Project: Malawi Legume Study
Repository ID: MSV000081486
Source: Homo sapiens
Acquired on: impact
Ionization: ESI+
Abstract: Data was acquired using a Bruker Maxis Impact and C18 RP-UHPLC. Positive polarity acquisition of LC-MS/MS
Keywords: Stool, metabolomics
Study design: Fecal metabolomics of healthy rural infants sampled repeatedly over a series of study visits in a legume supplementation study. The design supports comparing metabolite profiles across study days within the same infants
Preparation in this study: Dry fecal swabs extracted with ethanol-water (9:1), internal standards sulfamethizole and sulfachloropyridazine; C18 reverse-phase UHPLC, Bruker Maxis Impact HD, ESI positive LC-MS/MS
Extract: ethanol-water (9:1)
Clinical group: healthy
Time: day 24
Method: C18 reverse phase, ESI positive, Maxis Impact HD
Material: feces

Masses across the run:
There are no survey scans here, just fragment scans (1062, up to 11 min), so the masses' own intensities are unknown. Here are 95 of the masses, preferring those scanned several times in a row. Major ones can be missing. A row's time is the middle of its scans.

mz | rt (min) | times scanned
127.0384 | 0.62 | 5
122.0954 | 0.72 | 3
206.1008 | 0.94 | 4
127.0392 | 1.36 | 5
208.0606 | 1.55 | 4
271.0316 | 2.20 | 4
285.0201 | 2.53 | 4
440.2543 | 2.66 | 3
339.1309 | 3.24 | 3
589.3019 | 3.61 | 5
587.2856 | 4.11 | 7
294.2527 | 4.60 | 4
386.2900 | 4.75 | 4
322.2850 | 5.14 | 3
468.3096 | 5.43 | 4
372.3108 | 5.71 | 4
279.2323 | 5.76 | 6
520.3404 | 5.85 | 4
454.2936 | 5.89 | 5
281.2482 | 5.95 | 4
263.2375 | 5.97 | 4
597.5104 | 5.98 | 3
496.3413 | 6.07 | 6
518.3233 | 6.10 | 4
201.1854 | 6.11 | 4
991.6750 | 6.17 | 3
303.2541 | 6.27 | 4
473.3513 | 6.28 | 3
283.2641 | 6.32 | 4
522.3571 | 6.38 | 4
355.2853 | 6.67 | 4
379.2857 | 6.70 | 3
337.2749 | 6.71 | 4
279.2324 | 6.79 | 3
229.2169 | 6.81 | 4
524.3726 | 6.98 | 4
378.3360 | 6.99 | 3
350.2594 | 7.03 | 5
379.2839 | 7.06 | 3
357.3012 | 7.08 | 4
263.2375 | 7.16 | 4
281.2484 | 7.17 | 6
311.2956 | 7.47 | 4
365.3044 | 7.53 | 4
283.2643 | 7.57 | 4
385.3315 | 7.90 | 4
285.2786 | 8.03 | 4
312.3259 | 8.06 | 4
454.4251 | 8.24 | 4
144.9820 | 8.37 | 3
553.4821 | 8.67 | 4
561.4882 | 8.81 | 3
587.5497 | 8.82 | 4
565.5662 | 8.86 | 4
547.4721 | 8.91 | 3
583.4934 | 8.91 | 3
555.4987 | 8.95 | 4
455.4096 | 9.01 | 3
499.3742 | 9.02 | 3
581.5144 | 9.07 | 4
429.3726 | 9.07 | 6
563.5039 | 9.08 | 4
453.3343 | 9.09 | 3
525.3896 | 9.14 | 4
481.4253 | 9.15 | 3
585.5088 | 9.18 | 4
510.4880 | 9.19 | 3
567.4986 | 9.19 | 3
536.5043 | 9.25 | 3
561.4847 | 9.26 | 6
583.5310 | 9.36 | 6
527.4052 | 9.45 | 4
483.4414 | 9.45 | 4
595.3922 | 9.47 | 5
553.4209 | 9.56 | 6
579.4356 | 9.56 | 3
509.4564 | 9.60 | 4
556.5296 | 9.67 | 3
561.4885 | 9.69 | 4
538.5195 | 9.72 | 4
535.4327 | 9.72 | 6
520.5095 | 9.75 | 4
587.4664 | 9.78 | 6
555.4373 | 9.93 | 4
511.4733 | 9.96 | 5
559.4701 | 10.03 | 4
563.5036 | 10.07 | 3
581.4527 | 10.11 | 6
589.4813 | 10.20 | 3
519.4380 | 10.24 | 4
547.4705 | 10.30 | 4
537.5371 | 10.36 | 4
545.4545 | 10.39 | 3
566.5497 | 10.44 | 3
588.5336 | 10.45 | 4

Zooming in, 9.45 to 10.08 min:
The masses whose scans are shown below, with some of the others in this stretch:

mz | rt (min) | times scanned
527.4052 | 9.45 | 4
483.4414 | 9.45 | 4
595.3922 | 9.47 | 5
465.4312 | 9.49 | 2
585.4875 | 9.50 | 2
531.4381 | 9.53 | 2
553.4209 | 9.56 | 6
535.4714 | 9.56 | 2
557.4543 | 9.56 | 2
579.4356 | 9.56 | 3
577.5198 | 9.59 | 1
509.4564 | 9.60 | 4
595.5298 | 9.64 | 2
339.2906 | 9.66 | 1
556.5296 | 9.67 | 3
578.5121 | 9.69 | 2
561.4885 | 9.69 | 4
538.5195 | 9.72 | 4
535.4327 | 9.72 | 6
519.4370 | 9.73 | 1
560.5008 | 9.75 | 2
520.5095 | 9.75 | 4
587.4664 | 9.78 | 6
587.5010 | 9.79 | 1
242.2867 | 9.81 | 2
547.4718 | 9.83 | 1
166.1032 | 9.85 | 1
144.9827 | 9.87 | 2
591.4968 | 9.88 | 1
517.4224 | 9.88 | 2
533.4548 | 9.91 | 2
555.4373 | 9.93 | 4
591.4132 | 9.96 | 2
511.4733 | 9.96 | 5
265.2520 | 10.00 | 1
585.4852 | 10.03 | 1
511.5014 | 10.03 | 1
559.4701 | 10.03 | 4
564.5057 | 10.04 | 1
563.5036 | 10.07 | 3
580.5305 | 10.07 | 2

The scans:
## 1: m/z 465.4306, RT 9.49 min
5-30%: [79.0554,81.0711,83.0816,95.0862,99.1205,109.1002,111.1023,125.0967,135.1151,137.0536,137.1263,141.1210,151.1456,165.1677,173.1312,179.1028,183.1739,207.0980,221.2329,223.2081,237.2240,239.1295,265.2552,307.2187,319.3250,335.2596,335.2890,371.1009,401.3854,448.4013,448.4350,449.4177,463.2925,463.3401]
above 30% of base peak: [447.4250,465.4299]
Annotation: Best ion formula, uncertain: C30H57O3+. Another ion of the same compound would help confirm this.

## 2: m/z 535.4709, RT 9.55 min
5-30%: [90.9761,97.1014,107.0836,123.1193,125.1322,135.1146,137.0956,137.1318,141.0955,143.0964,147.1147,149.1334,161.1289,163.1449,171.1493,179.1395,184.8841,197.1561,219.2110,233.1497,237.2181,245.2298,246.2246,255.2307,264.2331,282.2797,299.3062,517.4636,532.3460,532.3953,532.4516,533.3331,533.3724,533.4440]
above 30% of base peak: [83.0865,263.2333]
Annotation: Best ion formula, uncertain: C34H63O4+. A better scan would help confirm this. Much of the strong signal is not assigned to this ion.

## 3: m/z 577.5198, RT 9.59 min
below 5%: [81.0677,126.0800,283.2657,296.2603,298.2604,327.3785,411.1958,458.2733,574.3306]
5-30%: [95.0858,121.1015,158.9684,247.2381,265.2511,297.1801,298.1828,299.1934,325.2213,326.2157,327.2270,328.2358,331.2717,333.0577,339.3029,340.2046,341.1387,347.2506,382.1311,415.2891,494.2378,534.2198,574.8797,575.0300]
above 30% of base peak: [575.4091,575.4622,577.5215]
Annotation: The ion is C37H69O4+. Another ion of the same compound would help confirm this. Much of the strong signal is not assigned to this ion.

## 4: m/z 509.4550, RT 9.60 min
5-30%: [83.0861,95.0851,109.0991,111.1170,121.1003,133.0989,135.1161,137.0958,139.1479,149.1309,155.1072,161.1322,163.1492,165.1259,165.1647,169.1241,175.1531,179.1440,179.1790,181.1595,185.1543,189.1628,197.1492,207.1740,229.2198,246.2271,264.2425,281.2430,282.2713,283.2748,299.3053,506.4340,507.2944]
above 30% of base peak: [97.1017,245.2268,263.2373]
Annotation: Best ion formula, uncertain: C32H61O4+. A better scan would help confirm this.
Peaks: m/z 83.0861 C6H11+; m/z 95.0851 C7H11+; m/z 97.1017 C7H13+; m/z 111.1170 C8H15+; m/z 121.1003 C9H13+; m/z 135.1161 C10H15+; m/z 137.0958 C9H13O+; m/z 139.1479 C10H19+; m/z 155.1072 C9H15O2+; m/z 161.1322 C12H17+; m/z 165.1647 C12H21+; m/z 179.1440 C12H19O+; m/z 179.1790 C13H23+; m/z 181.1595 C12H21O+; m/z 185.1543 C11H21O2+; m/z 189.1628 C14H21+; m/z 207.1740 C14H23O+; m/z 245.2268 C18H29+; m/z 263.2373 C18H31O+

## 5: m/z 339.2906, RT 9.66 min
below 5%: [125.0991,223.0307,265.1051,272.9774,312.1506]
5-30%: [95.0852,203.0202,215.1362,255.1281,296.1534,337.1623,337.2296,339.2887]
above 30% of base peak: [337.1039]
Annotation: The ion is C21H39O3+. Possibly formed in the source. Much of the strong signal is not assigned to this ion.

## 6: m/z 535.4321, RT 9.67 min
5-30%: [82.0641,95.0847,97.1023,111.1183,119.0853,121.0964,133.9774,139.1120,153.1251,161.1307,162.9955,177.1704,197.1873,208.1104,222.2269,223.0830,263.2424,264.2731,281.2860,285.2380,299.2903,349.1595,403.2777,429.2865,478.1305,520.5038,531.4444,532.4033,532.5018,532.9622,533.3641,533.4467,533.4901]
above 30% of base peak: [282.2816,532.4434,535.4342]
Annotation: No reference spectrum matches. No confident formula. Small ions: 139.1120 C9H15O+, 121.0964 C4H13N2O2+, 119.0853 C9H11+, 95.0847 C7H11+.

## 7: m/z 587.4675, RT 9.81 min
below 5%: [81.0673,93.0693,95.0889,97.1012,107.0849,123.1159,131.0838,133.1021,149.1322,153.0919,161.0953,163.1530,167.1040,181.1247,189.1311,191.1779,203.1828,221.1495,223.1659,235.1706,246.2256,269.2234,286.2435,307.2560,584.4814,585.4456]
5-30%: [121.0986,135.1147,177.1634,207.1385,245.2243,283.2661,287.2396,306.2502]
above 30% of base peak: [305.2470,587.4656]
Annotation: Best ion formula, uncertain: C37H63O5+. A better scan would help confirm this.
Peaks: m/z 93.0693 C7H9+; m/z 97.1012 C7H13+; m/z 107.0849 C8H11+; m/z 123.1159 C9H15+; m/z 133.1021 C10H13+; m/z 149.1322 C11H17+; m/z 153.0919 C9H13O2+; m/z 161.0953 C11H13O+; m/z 177.1634 C13H21+; m/z 207.1385 C13H19O2+; m/z 235.1706 C15H23O2+; m/z 305.2470 C20H33O2+; m/z 587.4656 precursor

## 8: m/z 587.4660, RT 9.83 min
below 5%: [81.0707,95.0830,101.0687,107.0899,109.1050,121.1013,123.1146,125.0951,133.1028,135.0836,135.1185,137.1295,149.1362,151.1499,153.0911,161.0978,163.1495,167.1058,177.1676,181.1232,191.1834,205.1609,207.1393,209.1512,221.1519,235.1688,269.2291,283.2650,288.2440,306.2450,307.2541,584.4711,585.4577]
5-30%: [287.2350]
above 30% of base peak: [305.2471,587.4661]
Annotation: Best ion formula, uncertain: C37H63O5+. A better scan would help confirm this.
Peaks: m/z 81.0707 C6H9+; m/z 121.1013 C9H13+; m/z 125.0951 C8H13O+; m/z 153.0911 C9H13O2+; m/z 167.1058 C10H15O2+; m/z 181.1232 C11H17O2+; m/z 235.1688 C15H23O2+; m/z 288.2440 C20H32O+•; m/z 305.2471 C20H33O2+; m/z 587.4661 precursor

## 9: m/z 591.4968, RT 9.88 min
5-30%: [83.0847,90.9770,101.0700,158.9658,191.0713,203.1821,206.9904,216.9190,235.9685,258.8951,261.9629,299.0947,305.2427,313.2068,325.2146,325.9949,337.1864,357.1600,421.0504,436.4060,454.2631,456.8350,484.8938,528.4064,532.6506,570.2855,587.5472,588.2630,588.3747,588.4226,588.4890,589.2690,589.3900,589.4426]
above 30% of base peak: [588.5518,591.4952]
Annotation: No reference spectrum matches. No confident formula. Small ions: 101.0700 C4H9N2O+, 83.0847 C6H11+.

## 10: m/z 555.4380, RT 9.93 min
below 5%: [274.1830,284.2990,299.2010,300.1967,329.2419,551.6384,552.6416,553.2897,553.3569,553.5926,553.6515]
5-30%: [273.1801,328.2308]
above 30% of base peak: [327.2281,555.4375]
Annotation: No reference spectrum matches. Tentative formulas, best first: C31H59N2O6+, score 0.30.

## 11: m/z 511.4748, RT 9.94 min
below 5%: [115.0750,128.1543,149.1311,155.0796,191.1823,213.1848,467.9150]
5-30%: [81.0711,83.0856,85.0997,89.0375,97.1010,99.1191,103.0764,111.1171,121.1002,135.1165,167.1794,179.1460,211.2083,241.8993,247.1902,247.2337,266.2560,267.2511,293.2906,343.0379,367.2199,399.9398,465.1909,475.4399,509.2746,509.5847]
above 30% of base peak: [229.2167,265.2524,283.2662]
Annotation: Best ion formula, uncertain: C32H63O4+. Likely class: Fatty Acyls.
Peaks: m/z 83.0856 C6H11+; m/z 97.1010 C7H13+; m/z 111.1171 C8H15+; m/z 115.0750 C6H11O2+; m/z 121.1002 C9H13+; m/z 135.1165 C10H15+; m/z 167.1794 C12H23+; m/z 213.1848 C13H25O2+; m/z 229.2167 C14H29O2+; m/z 247.1902 C13H27O4+; m/z 265.2524 C18H33O+

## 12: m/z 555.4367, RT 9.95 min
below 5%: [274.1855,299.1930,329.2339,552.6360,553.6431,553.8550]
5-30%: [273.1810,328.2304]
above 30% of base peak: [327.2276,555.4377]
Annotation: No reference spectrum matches. Tentative formulas, best first: C31H59N2O6+, score 0.17.

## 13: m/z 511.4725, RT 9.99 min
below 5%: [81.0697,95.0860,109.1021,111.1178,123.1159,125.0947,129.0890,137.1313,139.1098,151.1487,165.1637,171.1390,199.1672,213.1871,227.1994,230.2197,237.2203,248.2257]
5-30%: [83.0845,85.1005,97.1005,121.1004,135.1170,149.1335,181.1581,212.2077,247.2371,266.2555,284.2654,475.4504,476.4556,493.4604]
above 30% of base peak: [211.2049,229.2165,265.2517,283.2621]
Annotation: The ion is C32H63O4+. Likely class: Fatty Acyls.
Peaks: m/z 81.0697 C6H9+; m/z 85.1005 C6H13+; m/z 97.1005 C7H13+; m/z 109.1021 C8H13+; m/z 121.1004 C9H13+; m/z 123.1159 C9H15+; m/z 135.1170 C10H15+; m/z 181.1581 C12H21O+; m/z 211.2049 C14H27O+; m/z 227.1994 C14H27O2+; m/z 229.2165 C14H29O2+; m/z 237.2203 C16H29O+; m/z 265.2517 C18H33O+; m/z 283.2621 C18H35O2+; m/z 475.4504 C32H59O2+ (loss of 2 H2O); m/z 493.4604 C32H61O3+ (loss of H2O)

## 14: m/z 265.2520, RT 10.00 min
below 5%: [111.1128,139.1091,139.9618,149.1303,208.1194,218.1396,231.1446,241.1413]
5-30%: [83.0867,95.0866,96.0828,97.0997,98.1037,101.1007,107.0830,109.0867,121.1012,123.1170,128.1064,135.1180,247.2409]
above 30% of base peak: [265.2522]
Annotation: Best ion formula, uncertain: C18H33O+. A better scan would help confirm this.

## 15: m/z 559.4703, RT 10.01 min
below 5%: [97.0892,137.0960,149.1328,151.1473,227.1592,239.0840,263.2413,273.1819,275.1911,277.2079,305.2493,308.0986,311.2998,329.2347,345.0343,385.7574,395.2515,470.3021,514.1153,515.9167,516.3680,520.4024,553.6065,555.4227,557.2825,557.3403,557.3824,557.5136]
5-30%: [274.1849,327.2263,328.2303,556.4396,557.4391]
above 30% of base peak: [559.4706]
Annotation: Best ion formula, uncertain: C36H63O4+. A better scan would help confirm this.

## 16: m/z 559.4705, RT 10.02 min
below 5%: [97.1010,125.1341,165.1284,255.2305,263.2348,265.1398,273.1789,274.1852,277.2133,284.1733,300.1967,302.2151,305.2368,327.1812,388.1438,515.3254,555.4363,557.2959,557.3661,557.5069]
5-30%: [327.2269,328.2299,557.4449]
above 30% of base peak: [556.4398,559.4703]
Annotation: Best ion formula, uncertain: C36H63O4+. A better scan would help confirm this.

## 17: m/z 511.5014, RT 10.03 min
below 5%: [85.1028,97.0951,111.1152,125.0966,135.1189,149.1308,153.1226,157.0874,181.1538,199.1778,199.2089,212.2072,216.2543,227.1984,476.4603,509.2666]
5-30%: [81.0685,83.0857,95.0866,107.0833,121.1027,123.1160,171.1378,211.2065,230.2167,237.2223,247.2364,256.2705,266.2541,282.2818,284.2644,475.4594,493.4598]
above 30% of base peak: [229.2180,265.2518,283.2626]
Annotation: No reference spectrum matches. No confident formula. Small ions: 123.1160 C9H15+, 83.0857 C6H11+.

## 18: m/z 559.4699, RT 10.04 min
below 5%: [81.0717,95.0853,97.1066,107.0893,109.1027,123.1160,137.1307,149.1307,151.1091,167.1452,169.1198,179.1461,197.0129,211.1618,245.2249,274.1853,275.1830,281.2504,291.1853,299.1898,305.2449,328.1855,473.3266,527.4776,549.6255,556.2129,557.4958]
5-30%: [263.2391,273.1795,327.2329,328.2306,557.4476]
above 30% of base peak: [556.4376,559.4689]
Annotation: Best ion formula, uncertain: C36H63O4+. A better scan would help confirm this.

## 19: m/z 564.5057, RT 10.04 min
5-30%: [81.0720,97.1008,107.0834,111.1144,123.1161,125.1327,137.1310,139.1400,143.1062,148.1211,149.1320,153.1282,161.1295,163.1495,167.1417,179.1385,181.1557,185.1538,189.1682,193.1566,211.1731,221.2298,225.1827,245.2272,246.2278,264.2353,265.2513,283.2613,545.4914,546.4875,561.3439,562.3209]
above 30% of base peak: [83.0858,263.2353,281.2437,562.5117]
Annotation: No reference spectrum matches. No confident formula. Small ions: 153.1282 C10H17O+, 149.1320 C11H17+, 125.1327 C9H17+, 123.1161 C9H15+, 97.1008 C7H13+, 83.0858 C6H11+.

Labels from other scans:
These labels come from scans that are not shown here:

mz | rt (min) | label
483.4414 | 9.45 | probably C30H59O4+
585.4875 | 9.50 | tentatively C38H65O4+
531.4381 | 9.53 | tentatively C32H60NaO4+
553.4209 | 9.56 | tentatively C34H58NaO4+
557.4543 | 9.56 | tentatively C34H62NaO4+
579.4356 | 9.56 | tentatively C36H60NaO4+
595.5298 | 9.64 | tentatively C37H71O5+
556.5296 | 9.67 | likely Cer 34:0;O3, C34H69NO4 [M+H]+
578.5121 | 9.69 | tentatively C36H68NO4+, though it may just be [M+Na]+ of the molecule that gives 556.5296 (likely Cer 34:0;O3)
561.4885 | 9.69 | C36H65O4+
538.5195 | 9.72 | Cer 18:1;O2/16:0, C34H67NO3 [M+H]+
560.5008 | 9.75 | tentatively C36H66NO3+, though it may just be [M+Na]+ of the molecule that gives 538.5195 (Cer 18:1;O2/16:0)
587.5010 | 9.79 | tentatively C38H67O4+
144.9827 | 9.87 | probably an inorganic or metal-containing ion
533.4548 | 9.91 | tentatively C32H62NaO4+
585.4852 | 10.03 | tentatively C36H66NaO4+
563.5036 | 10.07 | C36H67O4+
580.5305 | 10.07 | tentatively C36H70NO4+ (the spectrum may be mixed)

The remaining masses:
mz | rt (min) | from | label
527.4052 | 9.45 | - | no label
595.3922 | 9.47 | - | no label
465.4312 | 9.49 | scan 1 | tentatively C30H57O3+
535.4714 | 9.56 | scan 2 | tentatively C34H63O4+ (the spectrum may be mixed)
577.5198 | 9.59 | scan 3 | probably C37H69O4+ (the spectrum may be mixed)
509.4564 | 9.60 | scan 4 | tentatively C32H61O4+
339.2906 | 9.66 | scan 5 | probably C21H39O3+ (the spectrum may be mixed)
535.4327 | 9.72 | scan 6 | no label
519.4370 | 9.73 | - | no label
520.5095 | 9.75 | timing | probably [M+H-H2O]+ of the molecule that gives 538.5195 (Cer 18:1;O2/16:0)
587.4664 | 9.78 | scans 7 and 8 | tentatively C37H63O5+
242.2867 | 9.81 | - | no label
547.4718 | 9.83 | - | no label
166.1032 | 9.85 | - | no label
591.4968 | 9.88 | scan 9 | no label
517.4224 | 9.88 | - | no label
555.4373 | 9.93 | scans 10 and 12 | no label
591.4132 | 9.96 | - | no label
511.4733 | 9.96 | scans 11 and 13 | tentatively C32H63O4+
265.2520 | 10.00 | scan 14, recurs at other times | tentatively C18H33O+ (perhaps background, or a peak's tail)
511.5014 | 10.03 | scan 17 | no label
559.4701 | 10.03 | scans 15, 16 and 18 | tentatively C36H63O4+
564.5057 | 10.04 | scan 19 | no label

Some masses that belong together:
- At 9.72 min, 2 masses probably come from one molecule, Cer 18:1;O2/16:0 (C34H67NO3): 538.5195 [M+H]+ and 520.5095 [M+H-H2O]+.